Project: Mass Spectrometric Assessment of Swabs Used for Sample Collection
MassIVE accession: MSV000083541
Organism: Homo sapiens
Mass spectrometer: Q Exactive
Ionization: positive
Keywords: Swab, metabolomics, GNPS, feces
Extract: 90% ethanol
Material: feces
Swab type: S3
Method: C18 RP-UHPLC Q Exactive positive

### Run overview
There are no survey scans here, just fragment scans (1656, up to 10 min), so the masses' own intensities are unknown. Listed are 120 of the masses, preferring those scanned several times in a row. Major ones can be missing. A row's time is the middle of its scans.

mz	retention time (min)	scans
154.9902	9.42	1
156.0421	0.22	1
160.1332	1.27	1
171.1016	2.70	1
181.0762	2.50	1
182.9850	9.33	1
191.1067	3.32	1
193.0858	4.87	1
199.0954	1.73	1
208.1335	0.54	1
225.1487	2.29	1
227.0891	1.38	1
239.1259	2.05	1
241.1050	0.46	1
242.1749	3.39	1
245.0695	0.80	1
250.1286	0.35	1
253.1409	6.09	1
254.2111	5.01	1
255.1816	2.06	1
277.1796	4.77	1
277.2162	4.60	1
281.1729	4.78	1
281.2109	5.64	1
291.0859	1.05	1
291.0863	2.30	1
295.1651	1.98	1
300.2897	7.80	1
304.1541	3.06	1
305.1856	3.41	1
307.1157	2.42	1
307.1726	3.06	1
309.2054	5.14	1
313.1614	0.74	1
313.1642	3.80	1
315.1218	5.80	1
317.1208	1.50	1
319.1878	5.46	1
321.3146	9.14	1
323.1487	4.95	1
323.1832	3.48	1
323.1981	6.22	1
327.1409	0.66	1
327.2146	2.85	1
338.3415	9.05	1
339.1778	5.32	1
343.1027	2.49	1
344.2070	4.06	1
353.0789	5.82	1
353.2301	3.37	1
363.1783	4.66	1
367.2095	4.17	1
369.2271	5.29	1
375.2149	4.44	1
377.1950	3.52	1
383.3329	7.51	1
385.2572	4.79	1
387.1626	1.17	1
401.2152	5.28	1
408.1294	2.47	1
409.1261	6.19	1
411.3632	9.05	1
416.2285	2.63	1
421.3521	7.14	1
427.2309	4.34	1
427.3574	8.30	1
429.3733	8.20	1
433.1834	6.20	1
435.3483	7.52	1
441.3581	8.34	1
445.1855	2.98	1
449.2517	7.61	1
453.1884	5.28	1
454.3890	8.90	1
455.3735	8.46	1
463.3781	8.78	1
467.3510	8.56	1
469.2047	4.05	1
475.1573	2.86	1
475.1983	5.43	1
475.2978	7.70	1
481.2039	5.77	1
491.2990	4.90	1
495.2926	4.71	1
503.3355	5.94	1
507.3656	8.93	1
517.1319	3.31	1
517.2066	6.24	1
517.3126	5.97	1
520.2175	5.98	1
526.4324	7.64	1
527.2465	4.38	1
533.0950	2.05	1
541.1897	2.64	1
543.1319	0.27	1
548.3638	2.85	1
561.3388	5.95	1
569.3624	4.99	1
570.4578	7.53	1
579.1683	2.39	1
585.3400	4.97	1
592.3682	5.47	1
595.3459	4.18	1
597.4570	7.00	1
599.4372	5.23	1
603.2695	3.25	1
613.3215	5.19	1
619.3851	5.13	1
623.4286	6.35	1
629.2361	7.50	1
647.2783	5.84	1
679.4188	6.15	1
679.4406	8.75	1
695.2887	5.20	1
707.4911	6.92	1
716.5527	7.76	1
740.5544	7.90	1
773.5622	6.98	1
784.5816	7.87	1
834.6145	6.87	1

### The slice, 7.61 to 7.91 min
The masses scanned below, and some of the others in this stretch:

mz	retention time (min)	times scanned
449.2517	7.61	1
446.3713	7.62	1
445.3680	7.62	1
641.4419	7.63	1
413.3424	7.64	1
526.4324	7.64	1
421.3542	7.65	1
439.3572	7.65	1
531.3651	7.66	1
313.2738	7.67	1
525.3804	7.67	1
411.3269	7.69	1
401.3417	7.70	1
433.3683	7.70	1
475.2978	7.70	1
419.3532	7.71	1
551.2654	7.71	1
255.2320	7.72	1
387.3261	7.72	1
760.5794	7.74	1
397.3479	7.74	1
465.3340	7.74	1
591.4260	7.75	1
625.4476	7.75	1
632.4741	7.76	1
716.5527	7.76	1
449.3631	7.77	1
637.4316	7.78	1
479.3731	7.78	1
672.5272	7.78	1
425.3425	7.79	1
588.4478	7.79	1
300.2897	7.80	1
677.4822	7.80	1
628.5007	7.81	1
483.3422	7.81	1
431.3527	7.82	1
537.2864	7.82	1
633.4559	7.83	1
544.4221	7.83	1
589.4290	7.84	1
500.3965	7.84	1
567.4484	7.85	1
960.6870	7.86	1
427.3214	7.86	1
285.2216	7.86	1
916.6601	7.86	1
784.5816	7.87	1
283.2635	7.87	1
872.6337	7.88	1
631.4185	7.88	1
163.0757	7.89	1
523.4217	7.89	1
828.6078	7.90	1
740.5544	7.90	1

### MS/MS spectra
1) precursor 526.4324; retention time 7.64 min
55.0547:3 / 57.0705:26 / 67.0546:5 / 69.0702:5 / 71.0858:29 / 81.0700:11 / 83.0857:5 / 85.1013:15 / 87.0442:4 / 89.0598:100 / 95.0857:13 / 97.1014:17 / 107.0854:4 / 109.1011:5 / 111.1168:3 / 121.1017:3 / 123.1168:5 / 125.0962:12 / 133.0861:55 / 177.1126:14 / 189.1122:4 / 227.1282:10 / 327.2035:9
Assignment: Ion C27H60NO8+, likely [M+NH4]+ of C27H56O8; structure open. Likely class: Organooxygen compounds.
Peak formulas, by exact mass: 57.0705 C4H9+; 67.0546 C5H7+; 69.0702 C5H9+; 71.0858 C5H11+; 81.0700 C6H9+; 83.0857 C6H11+; 85.1013 C6H13+; 95.0857 C7H11+; 97.1014 C7H13+; 109.1011 C8H13+; 123.1168 C9H15+; 125.0962 C8H13O+; 189.1122 C9H17O4+; 227.1282 C12H19O4+

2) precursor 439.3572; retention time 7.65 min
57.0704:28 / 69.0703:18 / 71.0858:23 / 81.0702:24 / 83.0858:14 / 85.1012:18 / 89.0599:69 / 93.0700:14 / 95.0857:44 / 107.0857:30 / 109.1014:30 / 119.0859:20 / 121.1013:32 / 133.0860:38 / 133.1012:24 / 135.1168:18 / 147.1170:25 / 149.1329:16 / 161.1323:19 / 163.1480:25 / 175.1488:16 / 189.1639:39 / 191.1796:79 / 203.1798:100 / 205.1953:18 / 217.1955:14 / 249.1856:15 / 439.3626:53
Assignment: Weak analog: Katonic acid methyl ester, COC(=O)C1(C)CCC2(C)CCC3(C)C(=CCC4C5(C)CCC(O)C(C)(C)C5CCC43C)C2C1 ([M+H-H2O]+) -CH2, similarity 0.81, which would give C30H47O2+. Small ions: 163.1480 C12H19+, 161.1323 C12H17+, 149.1329 C11H17+, 147.1170 C11H15+, 135.1168 C10H15+, 133.1012 C10H13+, 133.0860 C6H13O3+, 119.0859 C9H11+, 109.1014 C8H13+, 107.0857 C8H11+, 95.0857 C7H11+, 93.0700 C7H9+, 89.0599 C4H9O2+, 85.1012 C6H13+, 83.0858 C6H11+, 81.0702 C6H9+, 71.0858 C5H11+, 69.0703 C5H9+, 57.0704 C4H9+. Commonly read as 133.0860 (polyethylene glycol unit), 89.0599 (polyethylene glycol unit), though other structures fit.

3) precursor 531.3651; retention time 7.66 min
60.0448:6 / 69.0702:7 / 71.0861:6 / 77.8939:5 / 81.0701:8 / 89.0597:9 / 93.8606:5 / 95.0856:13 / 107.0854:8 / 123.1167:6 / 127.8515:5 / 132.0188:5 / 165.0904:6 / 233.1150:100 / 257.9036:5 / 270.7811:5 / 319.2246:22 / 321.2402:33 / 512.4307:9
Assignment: Ion C30H52NaO6+, likely [M+Na]+ of C30H52O6; structure open.
Peak formulas, by exact mass: 69.0702 C5H9+; 71.0861 C5H11+; 81.0701 C6H9+; 95.0856 C7H11+; 107.0854 C8H11+; 123.1167 C9H15+; 165.0904 C10H13O2+; 233.1150 C12H18NaO3+; 319.2246 C18H32NaO3+; 321.2402 C18H34NaO3+

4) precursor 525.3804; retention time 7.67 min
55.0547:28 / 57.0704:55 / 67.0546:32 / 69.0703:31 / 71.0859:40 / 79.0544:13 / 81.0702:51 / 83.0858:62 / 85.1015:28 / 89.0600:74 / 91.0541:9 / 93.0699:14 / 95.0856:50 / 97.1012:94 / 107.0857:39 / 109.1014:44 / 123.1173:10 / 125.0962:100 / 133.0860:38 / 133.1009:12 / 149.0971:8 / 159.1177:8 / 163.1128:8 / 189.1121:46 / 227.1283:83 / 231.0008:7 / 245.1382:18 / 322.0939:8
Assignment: Ion formula probably C30H53O7+.
Peak formulas, by exact mass: 55.0547 C4H7+; 57.0704 C4H9+; 67.0546 C5H7+; 69.0703 C5H9+; 71.0859 C5H11+; 79.0544 C6H7+; 81.0702 C6H9+; 83.0858 C6H11+; 85.1015 C6H13+; 91.0541 C7H7+; 93.0699 C7H9+; 95.0856 C7H11+; 97.1012 C7H13+; 107.0857 C8H11+; 109.1014 C8H13+; 123.1173 C9H15+; 125.0962 C8H13O+; 133.1009 C10H13+; 149.0971 C10H13O+; 159.1177 C12H15+; 163.1128 C11H15O+; 189.1121 C9H17O4+; 227.1283 C12H19O4+; 245.1382 C12H21O5+

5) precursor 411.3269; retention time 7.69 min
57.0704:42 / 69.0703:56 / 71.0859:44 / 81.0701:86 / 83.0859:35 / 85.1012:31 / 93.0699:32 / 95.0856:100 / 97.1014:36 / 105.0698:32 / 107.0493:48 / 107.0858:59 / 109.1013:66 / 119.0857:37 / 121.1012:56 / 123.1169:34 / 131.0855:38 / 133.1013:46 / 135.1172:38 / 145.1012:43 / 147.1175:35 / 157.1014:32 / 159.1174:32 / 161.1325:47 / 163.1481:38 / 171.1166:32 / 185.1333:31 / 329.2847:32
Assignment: Ion formula probably C28H43O2+. A better scan would help confirm this.
Peak formulas, by exact mass: 57.0704 C4H9+; 69.0703 C5H9+; 71.0859 C5H11+; 81.0701 C6H9+; 83.0859 C6H11+; 85.1012 C6H13+; 93.0699 C7H9+; 95.0856 C7H11+; 97.1014 C7H13+; 105.0698 C8H9+; 107.0493 C7H7O+; 107.0858 C8H11+; 109.1013 C8H13+; 119.0857 C9H11+; 123.1169 C9H15+; 131.0855 C10H11+; 133.1013 C10H13+; 135.1172 C10H15+; 145.1012 C11H13+; 147.1175 C11H15+; 157.1014 C12H13+; 159.1174 C12H15+; 161.1325 C12H17+; 163.1481 C12H19+; 171.1166 C13H15+; 185.1333 C14H17+; 329.2847 C23H37O+ (C5H6O lost)

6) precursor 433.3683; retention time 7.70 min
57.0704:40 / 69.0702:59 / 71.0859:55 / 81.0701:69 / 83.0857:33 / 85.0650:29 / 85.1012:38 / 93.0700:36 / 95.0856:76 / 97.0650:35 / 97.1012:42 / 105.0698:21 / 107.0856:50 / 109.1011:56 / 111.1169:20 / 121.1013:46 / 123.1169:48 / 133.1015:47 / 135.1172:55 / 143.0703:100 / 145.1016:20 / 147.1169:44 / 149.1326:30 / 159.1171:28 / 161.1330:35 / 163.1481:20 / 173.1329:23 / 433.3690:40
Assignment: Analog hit: Cholestan-3-One | CC(C)CCCC(C)C1CCC2C3CCC4CC(=O)CCC4(C)C3CCC12C | [M+H]+ | delta +46.0055 | +CH2O2. Ion C28H49O3+, neutral C28H48O3. The formula is firmer than the structure.
Peak formulas, by exact mass: 57.0704 C4H9+; 69.0702 C5H9+; 71.0859 C5H11+; 81.0701 C6H9+; 83.0857 C6H11+; 85.1012 C6H13+; 93.0700 C7H9+; 95.0856 C7H11+; 97.1012 C7H13+; 105.0698 C8H9+; 107.0856 C8H11+; 109.1011 C8H13+; 111.1169 C8H15+; 123.1169 C9H15+; 133.1015 C10H13+; 135.1172 C10H15+; 145.1016 C11H13+; 147.1169 C11H15+; 149.1326 C11H17+; 159.1171 C12H15+; 161.1330 C12H17+; 163.1481 C12H19+; 173.1329 C13H17+; 433.3690 C28H49O3+ (precursor)

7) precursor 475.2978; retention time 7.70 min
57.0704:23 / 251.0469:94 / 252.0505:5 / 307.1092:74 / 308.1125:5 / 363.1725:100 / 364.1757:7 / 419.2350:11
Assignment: Tentatively bis(2,4-ditert-butylphenyl) hydrogen phosphate, CC(C)(C)c1ccc(OP(=O)(O)Oc2ccc(C(C)(C)C)cc2C(C)(C)C)c(C(C)(C)C)c1 (C28H43O4P, [M+H]+). Likely class: Organic phosphoric acids and derivatives.
Peak formulas, by exact mass: 57.0704 C4H9+; 251.0469 C12H12O4P+; 307.1092 C16H20O4P+; 363.1725 C20H28O4P+; 419.2350 C24H36O4P+ (C4H8 lost)
Candidates for C28H43O4P [M+H]+, with the chance of each: bis(2,4-ditert-butylphenyl) hydrogen phosphate, CC(C)(C)c1ccc(OP(=O)(O)Oc2ccc(C(C)(C)C)cc2C(C)(C)C)c(C(C)(C)C)c1: 58%; none of these: 42%

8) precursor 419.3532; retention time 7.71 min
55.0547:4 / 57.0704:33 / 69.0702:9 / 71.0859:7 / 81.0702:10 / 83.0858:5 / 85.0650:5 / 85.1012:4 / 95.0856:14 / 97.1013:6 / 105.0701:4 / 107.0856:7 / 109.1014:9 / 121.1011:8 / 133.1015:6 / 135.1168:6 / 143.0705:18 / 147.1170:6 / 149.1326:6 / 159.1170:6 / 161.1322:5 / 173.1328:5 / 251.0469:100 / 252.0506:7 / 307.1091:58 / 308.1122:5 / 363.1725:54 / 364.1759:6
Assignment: Ion formula probably C27H47O3+. A better scan would help confirm this. Some main peaks are unassigned, so the spectrum may be mixed.

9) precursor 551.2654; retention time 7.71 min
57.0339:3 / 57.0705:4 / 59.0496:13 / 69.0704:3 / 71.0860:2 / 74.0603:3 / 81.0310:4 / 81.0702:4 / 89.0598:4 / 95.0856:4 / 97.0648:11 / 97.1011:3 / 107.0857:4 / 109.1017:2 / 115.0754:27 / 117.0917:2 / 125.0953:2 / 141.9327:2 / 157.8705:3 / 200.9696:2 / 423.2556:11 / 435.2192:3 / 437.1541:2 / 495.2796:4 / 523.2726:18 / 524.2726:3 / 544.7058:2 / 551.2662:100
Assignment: Neutral losses: CO to 523.2726. Small ions: 117.0917 C6H13O2+, 115.0754 C6H11O2+, 109.1017 C8H13+, 107.0857 C8H11+, 97.1011 C7H13+, 97.0648 C6H9O+, 95.0856 C7H11+, 89.0598 C4H9O2+, 81.0702 C6H9+, 74.0603 C3H8NO+, 71.0860 C5H11+, 69.0704 C5H9+, 59.0496 C3H7O+, 57.0705 C4H9+, 57.0339 C3H5O+.

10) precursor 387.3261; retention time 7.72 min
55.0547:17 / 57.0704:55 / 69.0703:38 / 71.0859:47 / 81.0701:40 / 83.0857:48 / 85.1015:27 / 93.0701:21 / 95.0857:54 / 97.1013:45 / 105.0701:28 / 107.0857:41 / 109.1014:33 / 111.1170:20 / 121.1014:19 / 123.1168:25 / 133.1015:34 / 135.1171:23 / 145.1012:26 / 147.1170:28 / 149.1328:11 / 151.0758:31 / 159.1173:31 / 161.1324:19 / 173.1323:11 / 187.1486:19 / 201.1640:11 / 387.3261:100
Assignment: Ion formula probably C26H43O2+.
Peak formulas, by exact mass: 55.0547 C4H7+; 57.0704 C4H9+; 69.0703 C5H9+; 71.0859 C5H11+; 81.0701 C6H9+; 83.0857 C6H11+; 85.1015 C6H13+; 93.0701 C7H9+; 95.0857 C7H11+; 97.1013 C7H13+; 105.0701 C8H9+; 107.0857 C8H11+; 109.1014 C8H13+; 111.1170 C8H15+; 123.1168 C9H15+; 133.1015 C10H13+; 135.1171 C10H15+; 145.1012 C11H13+; 147.1170 C11H15+; 149.1328 C11H17+; 151.0758 C9H11O2+; 159.1173 C12H15+; 161.1324 C12H17+; 173.1323 C13H17+; 187.1486 C14H19+; 201.1640 C15H21+; 387.3261 C26H43O2+ (precursor)

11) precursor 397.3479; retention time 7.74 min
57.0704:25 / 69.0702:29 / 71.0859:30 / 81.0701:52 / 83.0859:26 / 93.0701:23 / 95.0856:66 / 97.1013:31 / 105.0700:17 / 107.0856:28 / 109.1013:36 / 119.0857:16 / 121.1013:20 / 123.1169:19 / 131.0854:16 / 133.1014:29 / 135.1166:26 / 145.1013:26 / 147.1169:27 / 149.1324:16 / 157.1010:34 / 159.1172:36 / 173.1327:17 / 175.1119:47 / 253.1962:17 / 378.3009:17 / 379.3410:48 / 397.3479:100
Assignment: Composition C28H45O+; not identified further. Likely class: Steroids and steroid derivatives.
Peak formulas, by exact mass: 57.0704 C4H9+; 69.0702 C5H9+; 71.0859 C5H11+; 81.0701 C6H9+; 83.0859 C6H11+; 93.0701 C7H9+; 95.0856 C7H11+; 97.1013 C7H13+; 105.0700 C8H9+; 107.0856 C8H11+; 109.1013 C8H13+; 119.0857 C9H11+; 123.1169 C9H15+; 131.0854 C10H11+; 133.1014 C10H13+; 135.1166 C10H15+; 145.1013 C11H13+; 147.1169 C11H15+; 149.1324 C11H17+; 157.1010 C12H13+; 159.1172 C12H15+; 173.1327 C13H17+; 175.1119 C12H15O+; 253.1962 C19H25+; 397.3479 C28H45O+ (precursor)

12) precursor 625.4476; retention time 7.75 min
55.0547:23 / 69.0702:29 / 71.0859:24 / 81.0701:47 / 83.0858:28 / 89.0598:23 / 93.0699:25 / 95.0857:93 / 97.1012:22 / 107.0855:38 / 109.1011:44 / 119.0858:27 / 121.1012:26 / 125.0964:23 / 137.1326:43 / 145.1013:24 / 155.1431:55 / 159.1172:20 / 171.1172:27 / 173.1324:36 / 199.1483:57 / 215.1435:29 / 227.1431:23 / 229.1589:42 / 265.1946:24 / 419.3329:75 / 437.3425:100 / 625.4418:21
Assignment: Composition C39H61O6+; not identified further.
Peak formulas, by exact mass: 55.0547 C4H7+; 69.0702 C5H9+; 71.0859 C5H11+; 81.0701 C6H9+; 83.0858 C6H11+; 93.0699 C7H9+; 95.0857 C7H11+; 97.1012 C7H13+; 107.0855 C8H11+; 109.1011 C8H13+; 119.0858 C9H11+; 125.0964 C8H13O+; 137.1326 C10H17+; 145.1013 C11H13+; 155.1431 C10H19O+; 159.1172 C12H15+; 171.1172 C13H15+; 173.1324 C13H17+; 199.1483 C15H19+; 215.1435 C15H19O+; 227.1431 C16H19O+; 229.1589 C16H21O+; 265.1946 C20H25+; 419.3329 C30H43O+; 437.3425 C30H45O2+; 625.4418 C39H61O6+ (precursor)

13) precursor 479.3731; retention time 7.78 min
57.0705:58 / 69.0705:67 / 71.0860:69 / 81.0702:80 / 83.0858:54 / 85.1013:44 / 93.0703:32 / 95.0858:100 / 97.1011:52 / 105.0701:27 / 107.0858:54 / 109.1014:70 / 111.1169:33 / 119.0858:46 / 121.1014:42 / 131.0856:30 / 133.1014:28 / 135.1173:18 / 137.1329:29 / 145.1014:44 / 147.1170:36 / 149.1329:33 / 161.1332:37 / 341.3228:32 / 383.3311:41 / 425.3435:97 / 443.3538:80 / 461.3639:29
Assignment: Ion C29H51O5+, likely [M+H]+ of C29H50O5; structure open.
Peak formulas, by exact mass: 57.0705 C4H9+; 69.0705 C5H9+; 71.0860 C5H11+; 81.0702 C6H9+; 83.0858 C6H11+; 85.1013 C6H13+; 93.0703 C7H9+; 95.0858 C7H11+; 97.1011 C7H13+; 105.0701 C8H9+; 107.0858 C8H11+; 109.1014 C8H13+; 111.1169 C8H15+; 119.0858 C9H11+; 131.0856 C10H11+; 133.1014 C10H13+; 135.1173 C10H15+; 137.1329 C10H17+; 145.1014 C11H13+; 147.1170 C11H15+; 149.1329 C11H17+; 161.1332 C12H17+; 383.3311 C27H43O+; 425.3435 C29H45O2+ (3 H2O lost); 443.3538 C29H47O3+ (2 H2O lost); 461.3639 C29H49O4+ (H2O lost)

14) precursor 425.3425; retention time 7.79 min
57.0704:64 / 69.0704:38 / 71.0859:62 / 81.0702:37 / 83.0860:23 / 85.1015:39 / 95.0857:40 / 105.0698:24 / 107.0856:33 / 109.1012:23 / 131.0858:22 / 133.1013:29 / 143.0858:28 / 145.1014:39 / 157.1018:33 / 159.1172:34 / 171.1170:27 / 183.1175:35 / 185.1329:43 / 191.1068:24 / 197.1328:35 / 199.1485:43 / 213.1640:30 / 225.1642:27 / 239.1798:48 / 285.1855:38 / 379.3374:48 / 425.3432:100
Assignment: Composition C29H45O2+; not identified further.
Peak formulas, by exact mass: 57.0704 C4H9+; 69.0704 C5H9+; 71.0859 C5H11+; 81.0702 C6H9+; 83.0860 C6H11+; 85.1015 C6H13+; 95.0857 C7H11+; 105.0698 C8H9+; 107.0856 C8H11+; 109.1012 C8H13+; 131.0858 C10H11+; 133.1013 C10H13+; 143.0858 C11H11+; 145.1014 C11H13+; 157.1018 C12H13+; 159.1172 C12H15+; 171.1170 C13H15+; 183.1175 C14H15+; 185.1329 C14H17+; 191.1068 C12H15O2+; 197.1328 C15H17+; 199.1485 C15H19+; 213.1640 C16H21+; 225.1642 C17H21+; 239.1798 C18H23+; 285.1855 C19H25O2+; 379.3374 C28H43+ (CH2O2 lost); 425.3432 C29H45O2+ (precursor)

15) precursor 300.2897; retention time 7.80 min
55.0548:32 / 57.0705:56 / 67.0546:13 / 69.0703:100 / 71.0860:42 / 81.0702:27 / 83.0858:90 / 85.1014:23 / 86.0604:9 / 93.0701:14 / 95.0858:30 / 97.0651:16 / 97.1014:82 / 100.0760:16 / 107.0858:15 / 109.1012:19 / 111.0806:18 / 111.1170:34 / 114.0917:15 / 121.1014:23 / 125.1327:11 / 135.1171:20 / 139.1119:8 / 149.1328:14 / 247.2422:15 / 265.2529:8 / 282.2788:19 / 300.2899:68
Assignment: Composition C18H38NO2+; not identified further. Likely class: Fatty Acyls.
Peak formulas, by exact mass: 55.0548 C4H7+; 57.0705 C4H9+; 67.0546 C5H7+; 69.0703 C5H9+; 71.0860 C5H11+; 81.0702 C6H9+; 83.0858 C6H11+; 85.1014 C6H13+; 86.0604 C4H8NO+; 93.0701 C7H9+; 95.0858 C7H11+; 97.0651 C6H9O+; 97.1014 C7H13+; 100.0760 C5H10NO+; 107.0858 C8H11+; 109.1012 C8H13+; 111.0806 C7H11O+; 111.1170 C8H15+; 114.0917 C6H12NO+; 125.1327 C9H17+; 135.1171 C10H15+; 139.1119 C9H15O+; 149.1328 C11H17+; 247.2422 C18H31+ (2 H2O + NH3 lost); 265.2529 C18H33O+ (H2O + NH3 lost); 282.2788 C18H36NO+ (H2O lost); 300.2899 C18H38NO2+ (precursor)

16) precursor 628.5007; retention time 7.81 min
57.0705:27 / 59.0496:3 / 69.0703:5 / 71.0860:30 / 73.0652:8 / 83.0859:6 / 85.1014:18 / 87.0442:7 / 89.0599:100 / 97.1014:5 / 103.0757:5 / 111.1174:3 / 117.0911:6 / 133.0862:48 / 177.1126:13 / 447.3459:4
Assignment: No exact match. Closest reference: Polidocanol, CCCCCCCCCCCCOCCOCCOCCOCCOCCOCCOCCOCCOCCO ([M+NH4]+ 600.4681), shifted by +28.0313 (+C2H4). Formula C32H66O10, [M+NH4]+. Most simply C2H4 more (chain two carbons longer, or two methyls), position undetermined. The link is tentative.
Peak formulas, by exact mass: 57.0705 C4H9+; 69.0703 C5H9+; 71.0860 C5H11+; 73.0652 C4H9O+; 83.0859 C6H11+; 85.1014 C6H13+; 87.0442 C4H7O2+; 89.0599 C4H9O2+; 97.1014 C7H13+; 111.1174 C8H15+; 117.0911 C6H13O2+; 133.0862 C6H13O3+; 177.1126 C8H17O4+

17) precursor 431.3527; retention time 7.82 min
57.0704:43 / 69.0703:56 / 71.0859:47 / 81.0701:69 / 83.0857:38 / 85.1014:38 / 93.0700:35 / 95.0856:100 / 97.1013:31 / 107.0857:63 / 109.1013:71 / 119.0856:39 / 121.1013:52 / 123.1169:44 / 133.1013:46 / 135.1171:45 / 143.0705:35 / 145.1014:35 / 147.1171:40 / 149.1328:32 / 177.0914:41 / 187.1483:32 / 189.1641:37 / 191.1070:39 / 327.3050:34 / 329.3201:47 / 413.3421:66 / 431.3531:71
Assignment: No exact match. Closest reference: 22R-hydroxycholesterol (LMST01010086), CC(C)CCC(O)C(C)C1CCC2C3CC=C4CC(O)CCC4(C)C3CCC12C ([M+H-H2O]+ 385.3465), shifted by +46.0055 (+CH2O2). That gives C28H47O3+. The scaffold is a hypothesis.
Peak formulas, by exact mass: 57.0704 C4H9+; 69.0703 C5H9+; 71.0859 C5H11+; 81.0701 C6H9+; 83.0857 C6H11+; 93.0700 C7H9+; 95.0856 C7H11+; 97.1013 C7H13+; 107.0857 C8H11+; 109.1013 C8H13+; 119.0856 C9H11+; 123.1169 C9H15+; 133.1013 C10H13+; 135.1171 C10H15+; 145.1014 C11H13+; 147.1171 C11H15+; 149.1328 C11H17+; 177.0914 C11H13O2+; 187.1483 C14H19+; 189.1641 C14H21+; 191.1070 C12H15O2+; 413.3421 C28H45O2+ (H2O lost); 431.3531 C28H47O3+ (precursor)

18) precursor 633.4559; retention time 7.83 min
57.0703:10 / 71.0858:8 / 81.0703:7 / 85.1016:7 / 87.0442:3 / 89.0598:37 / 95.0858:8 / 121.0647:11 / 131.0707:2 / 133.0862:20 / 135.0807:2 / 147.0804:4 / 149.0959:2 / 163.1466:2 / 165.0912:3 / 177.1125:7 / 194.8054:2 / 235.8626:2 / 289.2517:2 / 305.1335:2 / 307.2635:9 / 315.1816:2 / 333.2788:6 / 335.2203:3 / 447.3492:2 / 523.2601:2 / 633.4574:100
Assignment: Comes out with scan 16, and the two masses fit one molecule, C32H66O10, as [M+NH4]+ there and [M+Na]+ here. The ion is then C32H66NaO10+.
Peak formulas, by exact mass: 57.0703 C4H9+; 71.0858 C5H11+; 81.0703 C6H9+; 85.1016 C6H13+; 87.0442 C4H7O2+; 89.0598 C4H9O2+; 95.0858 C7H11+; 121.0647 C8H9O+; 131.0707 C6H11O3+; 133.0862 C6H13O3+; 135.0807 C9H11O+; 147.0804 C10H11O+; 149.0959 C10H13O+; 165.0912 C10H13O2+; 177.1125 C8H17O4+; 307.2635 C20H35O2+; 315.1816 C16H27O6+; 333.2788 C22H37O2+; 633.4574 C32H66NaO10+ (precursor)

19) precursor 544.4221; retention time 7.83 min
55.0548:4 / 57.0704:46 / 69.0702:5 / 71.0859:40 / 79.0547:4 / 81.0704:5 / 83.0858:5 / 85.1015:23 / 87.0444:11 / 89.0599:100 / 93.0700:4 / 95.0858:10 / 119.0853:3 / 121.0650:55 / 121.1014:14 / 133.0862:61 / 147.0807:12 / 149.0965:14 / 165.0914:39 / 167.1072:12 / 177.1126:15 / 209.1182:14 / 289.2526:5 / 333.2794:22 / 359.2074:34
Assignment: Ion C30H58NO7+, likely [M+NH4]+ of C30H54O7; structure open. Likely class: Benzene and substituted derivatives.
Peak formulas, by exact mass: 57.0704 C4H9+; 69.0702 C5H9+; 71.0859 C5H11+; 81.0704 C6H9+; 83.0858 C6H11+; 85.1015 C6H13+; 87.0444 C4H7O2+; 93.0700 C7H9+; 95.0858 C7H11+; 121.0650 C8H9O+; 147.0807 C10H11O+; 149.0965 C10H13O+; 165.0914 C10H13O2+; 167.1072 C10H15O2+; 209.1182 C12H17O3+; 289.2526 C20H33O+; 359.2074 C18H31O7+

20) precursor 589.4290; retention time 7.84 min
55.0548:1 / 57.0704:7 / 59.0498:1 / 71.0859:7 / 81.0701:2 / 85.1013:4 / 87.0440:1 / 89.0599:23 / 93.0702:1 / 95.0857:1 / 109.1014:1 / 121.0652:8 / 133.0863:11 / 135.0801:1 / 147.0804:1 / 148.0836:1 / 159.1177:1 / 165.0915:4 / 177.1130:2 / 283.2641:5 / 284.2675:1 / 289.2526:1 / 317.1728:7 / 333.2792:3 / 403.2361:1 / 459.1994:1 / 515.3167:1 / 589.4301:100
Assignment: Ion C30H62NaO9+, likely [M+Na]+ of C30H62O9; structure open. This ion alone may not settle the call.
Peak formulas, by exact mass: 55.0548 C4H7+; 57.0704 C4H9+; 59.0498 C3H7O+; 71.0859 C5H11+; 81.0701 C6H9+; 85.1013 C6H13+; 87.0440 C4H7O2+; 89.0599 C4H9O2+; 93.0702 C7H9+; 95.0857 C7H11+; 109.1014 C8H13+; 121.0652 C8H9O+; 133.0863 C6H13O3+; 135.0801 C9H11O+; 147.0804 C10H11O+; 159.1177 C12H15+; 165.0915 C10H13O2+; 177.1130 C8H17O4+; 283.2641 C18H35O2+; 289.2526 C20H33O+; 589.4301 C30H62NaO9+ (precursor)

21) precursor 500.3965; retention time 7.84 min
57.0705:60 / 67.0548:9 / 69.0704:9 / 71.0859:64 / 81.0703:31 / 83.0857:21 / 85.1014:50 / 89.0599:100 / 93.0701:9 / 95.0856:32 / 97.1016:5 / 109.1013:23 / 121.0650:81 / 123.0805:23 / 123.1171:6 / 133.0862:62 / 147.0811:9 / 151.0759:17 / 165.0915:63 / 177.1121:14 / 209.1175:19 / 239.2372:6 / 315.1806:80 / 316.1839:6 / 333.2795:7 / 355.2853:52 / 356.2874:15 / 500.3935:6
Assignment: Ion C28H54NO6+, likely [M+NH4]+ of C28H50O6; structure open. Likely class: Benzene and substituted derivatives.
Peak formulas, by exact mass: 57.0705 C4H9+; 67.0548 C5H7+; 69.0704 C5H9+; 71.0859 C5H11+; 81.0703 C6H9+; 83.0857 C6H11+; 85.1014 C6H13+; 93.0701 C7H9+; 95.0856 C7H11+; 97.1016 C7H13+; 109.1013 C8H13+; 121.0650 C8H9O+; 123.0805 C8H11O+; 123.1171 C9H15+; 147.0811 C10H11O+; 151.0759 C9H11O2+; 165.0915 C10H13O2+; 209.1175 C12H17O3+; 239.2372 C16H31O+; 315.1806 C16H27O6+; 355.2853 C21H39O4+; 500.3935 C28H54NO6+ (precursor)
Candidates for C28H50O6 [M+NH4]+, with the chance of each: CCCCCCCCCCCCc1ccc(OCCOCCOCCOCCOCCO)cc1: 17%; CCCCCCCCCC(C)(C)c1ccc(OCCOCCOCCOCCOCCO)cc1 (in silico): 5%; none of these: 78%

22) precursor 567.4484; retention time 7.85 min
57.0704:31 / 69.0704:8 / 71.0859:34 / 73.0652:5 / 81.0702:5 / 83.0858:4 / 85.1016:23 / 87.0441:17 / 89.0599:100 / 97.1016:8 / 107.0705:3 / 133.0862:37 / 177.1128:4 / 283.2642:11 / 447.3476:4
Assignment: Appears at about the same time as scan 20, and together they fit one molecule, C30H62O9, as [M+Na]+ there and [M+H]+ here. [M+H]+ of C30H62O9; a weak lead is CCCCCCCCCCCCCCOCCOCCOCCOCCOCCOCCOCCOCCO or something close to it. Likely class: Organooxygen compounds.
Peak formulas, by exact mass: 57.0704 C4H9+; 69.0704 C5H9+; 71.0859 C5H11+; 73.0652 C4H9O+; 81.0702 C6H9+; 83.0858 C6H11+; 85.1016 C6H13+; 87.0441 C4H7O2+; 89.0599 C4H9O2+; 97.1016 C7H13+; 133.0862 C6H13O3+; 283.2642 C18H35O2+

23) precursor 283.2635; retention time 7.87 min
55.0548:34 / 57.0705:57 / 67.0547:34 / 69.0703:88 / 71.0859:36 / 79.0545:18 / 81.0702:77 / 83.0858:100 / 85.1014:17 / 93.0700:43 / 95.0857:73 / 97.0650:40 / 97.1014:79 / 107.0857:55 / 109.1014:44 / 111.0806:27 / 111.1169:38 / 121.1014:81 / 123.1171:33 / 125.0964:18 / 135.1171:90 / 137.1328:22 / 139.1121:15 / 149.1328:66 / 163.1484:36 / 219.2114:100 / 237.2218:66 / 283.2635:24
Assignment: [M+H]+ of C18H34O2. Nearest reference: FA 18:1; the fit is partial. Compound class: fatty acid.
Peak formulas, by exact mass: 55.0548 C4H7+; 57.0705 C4H9+; 67.0547 C5H7+; 69.0703 C5H9+; 71.0859 C5H11+; 79.0545 C6H7+; 81.0702 C6H9+; 83.0858 C6H11+; 85.1014 C6H13+; 93.0700 C7H9+; 95.0857 C7H11+; 97.0650 C6H9O+; 97.1014 C7H13+; 107.0857 C8H11+; 109.1014 C8H13+; 111.0806 C7H11O+; 111.1169 C8H15+; 123.1171 C9H15+; 125.0964 C8H13O+; 135.1171 C10H15+; 137.1328 C10H17+; 139.1121 C9H15O+; 149.1328 C11H17+; 219.2114 C16H27+; 283.2635 C18H35O2+ (precursor)

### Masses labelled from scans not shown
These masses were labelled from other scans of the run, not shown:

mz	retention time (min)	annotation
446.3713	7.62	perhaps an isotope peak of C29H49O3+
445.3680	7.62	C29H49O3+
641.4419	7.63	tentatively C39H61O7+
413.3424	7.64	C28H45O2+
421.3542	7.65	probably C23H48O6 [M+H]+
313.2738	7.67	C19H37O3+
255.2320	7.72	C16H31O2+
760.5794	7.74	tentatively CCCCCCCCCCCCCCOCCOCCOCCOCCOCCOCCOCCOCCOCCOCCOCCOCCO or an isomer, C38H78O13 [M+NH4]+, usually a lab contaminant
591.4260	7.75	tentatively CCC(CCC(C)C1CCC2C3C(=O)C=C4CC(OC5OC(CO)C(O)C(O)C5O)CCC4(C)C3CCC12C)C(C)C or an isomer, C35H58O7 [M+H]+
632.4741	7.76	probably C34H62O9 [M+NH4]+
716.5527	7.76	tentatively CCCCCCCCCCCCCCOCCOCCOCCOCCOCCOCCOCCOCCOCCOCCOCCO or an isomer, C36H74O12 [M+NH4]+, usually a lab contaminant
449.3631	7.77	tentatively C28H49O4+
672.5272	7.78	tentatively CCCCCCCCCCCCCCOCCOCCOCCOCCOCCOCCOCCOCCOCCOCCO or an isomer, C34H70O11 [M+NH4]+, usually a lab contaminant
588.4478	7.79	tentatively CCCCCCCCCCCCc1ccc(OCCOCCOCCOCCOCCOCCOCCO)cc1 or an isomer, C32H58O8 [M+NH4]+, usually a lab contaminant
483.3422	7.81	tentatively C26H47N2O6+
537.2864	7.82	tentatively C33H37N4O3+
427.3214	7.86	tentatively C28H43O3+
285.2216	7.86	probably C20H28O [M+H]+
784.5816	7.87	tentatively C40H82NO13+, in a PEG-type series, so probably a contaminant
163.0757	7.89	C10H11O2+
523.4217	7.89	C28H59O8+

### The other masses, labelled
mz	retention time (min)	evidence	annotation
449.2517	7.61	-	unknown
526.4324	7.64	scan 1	probably C27H56O8 [M+NH4]+
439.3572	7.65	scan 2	unknown
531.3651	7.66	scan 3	probably C30H52O6 [M+Na]+
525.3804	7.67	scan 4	tentatively C30H53O7+
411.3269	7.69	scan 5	tentatively C28H43O2+
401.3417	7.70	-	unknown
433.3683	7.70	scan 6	probably C28H48O3 [M+H]+
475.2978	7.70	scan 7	tentatively bis(2,4-ditert-butylphenyl) hydrogen phosphate, C28H43O4P [M+H]+, usually a lab contaminant
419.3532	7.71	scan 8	tentatively C27H47O3+ (the spectrum may be mixed)
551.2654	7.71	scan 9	unknown
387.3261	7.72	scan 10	tentatively C26H43O2+
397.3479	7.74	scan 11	C28H45O+
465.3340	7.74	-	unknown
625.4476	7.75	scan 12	C39H61O6+
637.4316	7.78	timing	probably [M+Na]+ of the molecule that gives 632.4741 (C34H62O9)
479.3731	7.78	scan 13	probably C29H50O5 [M+H]+
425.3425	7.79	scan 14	C29H45O2+
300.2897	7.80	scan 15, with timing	probably [M+NH4]+ of the molecule that gives 283.2635 (tentatively FA 18:1 or an isomer)
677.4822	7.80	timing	probably [M+Na]+ of the molecule that gives 672.5272 (C34H70O11), usually a lab contaminant
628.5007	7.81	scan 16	probably C32H66O10 [M+NH4]+
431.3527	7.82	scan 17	C28H47O3+
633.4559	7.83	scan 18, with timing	probably [M+Na]+ of the molecule that gives 628.5007 (C32H66O10)
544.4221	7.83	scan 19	probably C30H54O7 [M+NH4]+
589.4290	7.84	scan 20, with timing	probably [M+Na]+ of the molecule that gives 567.4484 (tentatively CCCCCCCCCCCCCCOCCOCCOCCOCCOCCOCCOCCOCCO or an isomer), usually a lab contaminant
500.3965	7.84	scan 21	probably C28H50O6 [M+NH4]+
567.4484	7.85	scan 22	tentatively CCCCCCCCCCCCCCOCCOCCOCCOCCOCCOCCOCCOCCO or an isomer, C30H62O9 [M+H]+, usually a lab contaminant
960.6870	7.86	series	likely a PEG-type polymer or detergent, one of a series 44.026 Da apart in neutral mass
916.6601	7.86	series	likely a PEG-type polymer or detergent, one of a series 44.026 Da apart in neutral mass
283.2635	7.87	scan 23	tentatively FA 18:1 or an isomer, C18H34O2 [M+H]+
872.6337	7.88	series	likely a PEG-type polymer or detergent, one of a series 44.026 Da apart in neutral mass
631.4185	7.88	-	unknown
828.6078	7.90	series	likely a PEG-type polymer or detergent, one of a series 44.026 Da apart in neutral mass
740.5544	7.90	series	likely a PEG-type polymer or detergent, one of a series 44.026 Da apart in neutral mass

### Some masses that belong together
- At 7.76 min, 2 masses probably come from one molecule, C34H62O9: 632.4741 [M+NH4]+ and 637.4316 [M+Na]+.
- At 7.78 min, 2 masses probably come from one molecule, tentatively CCCCCCCCCCCCCCOCCOCCOCCOCCOCCOCCOCCOCCOCCOCCO or an isomer (C34H70O11), usually a lab contaminant: 672.5272 [M+NH4]+ and 677.4822 [M+Na]+.
- At 7.81 min, 2 masses probably come from one molecule, C32H66O10: 628.5007 [M+NH4]+ and 633.4559 [M+Na]+.
- At 7.85 min, 2 masses probably come from one molecule, tentatively CCCCCCCCCCCCCCOCCOCCOCCOCCOCCOCCOCCOCCO or an isomer (C30H62O9), usually a lab contaminant: 567.4484 [M+H]+ and 589.4290 [M+Na]+.
- At 7.87 min, 2 masses probably come from one molecule, tentatively FA 18:1 or an isomer (C18H34O2): 283.2635 [M+H]+ and 300.2897 [M+NH4]+.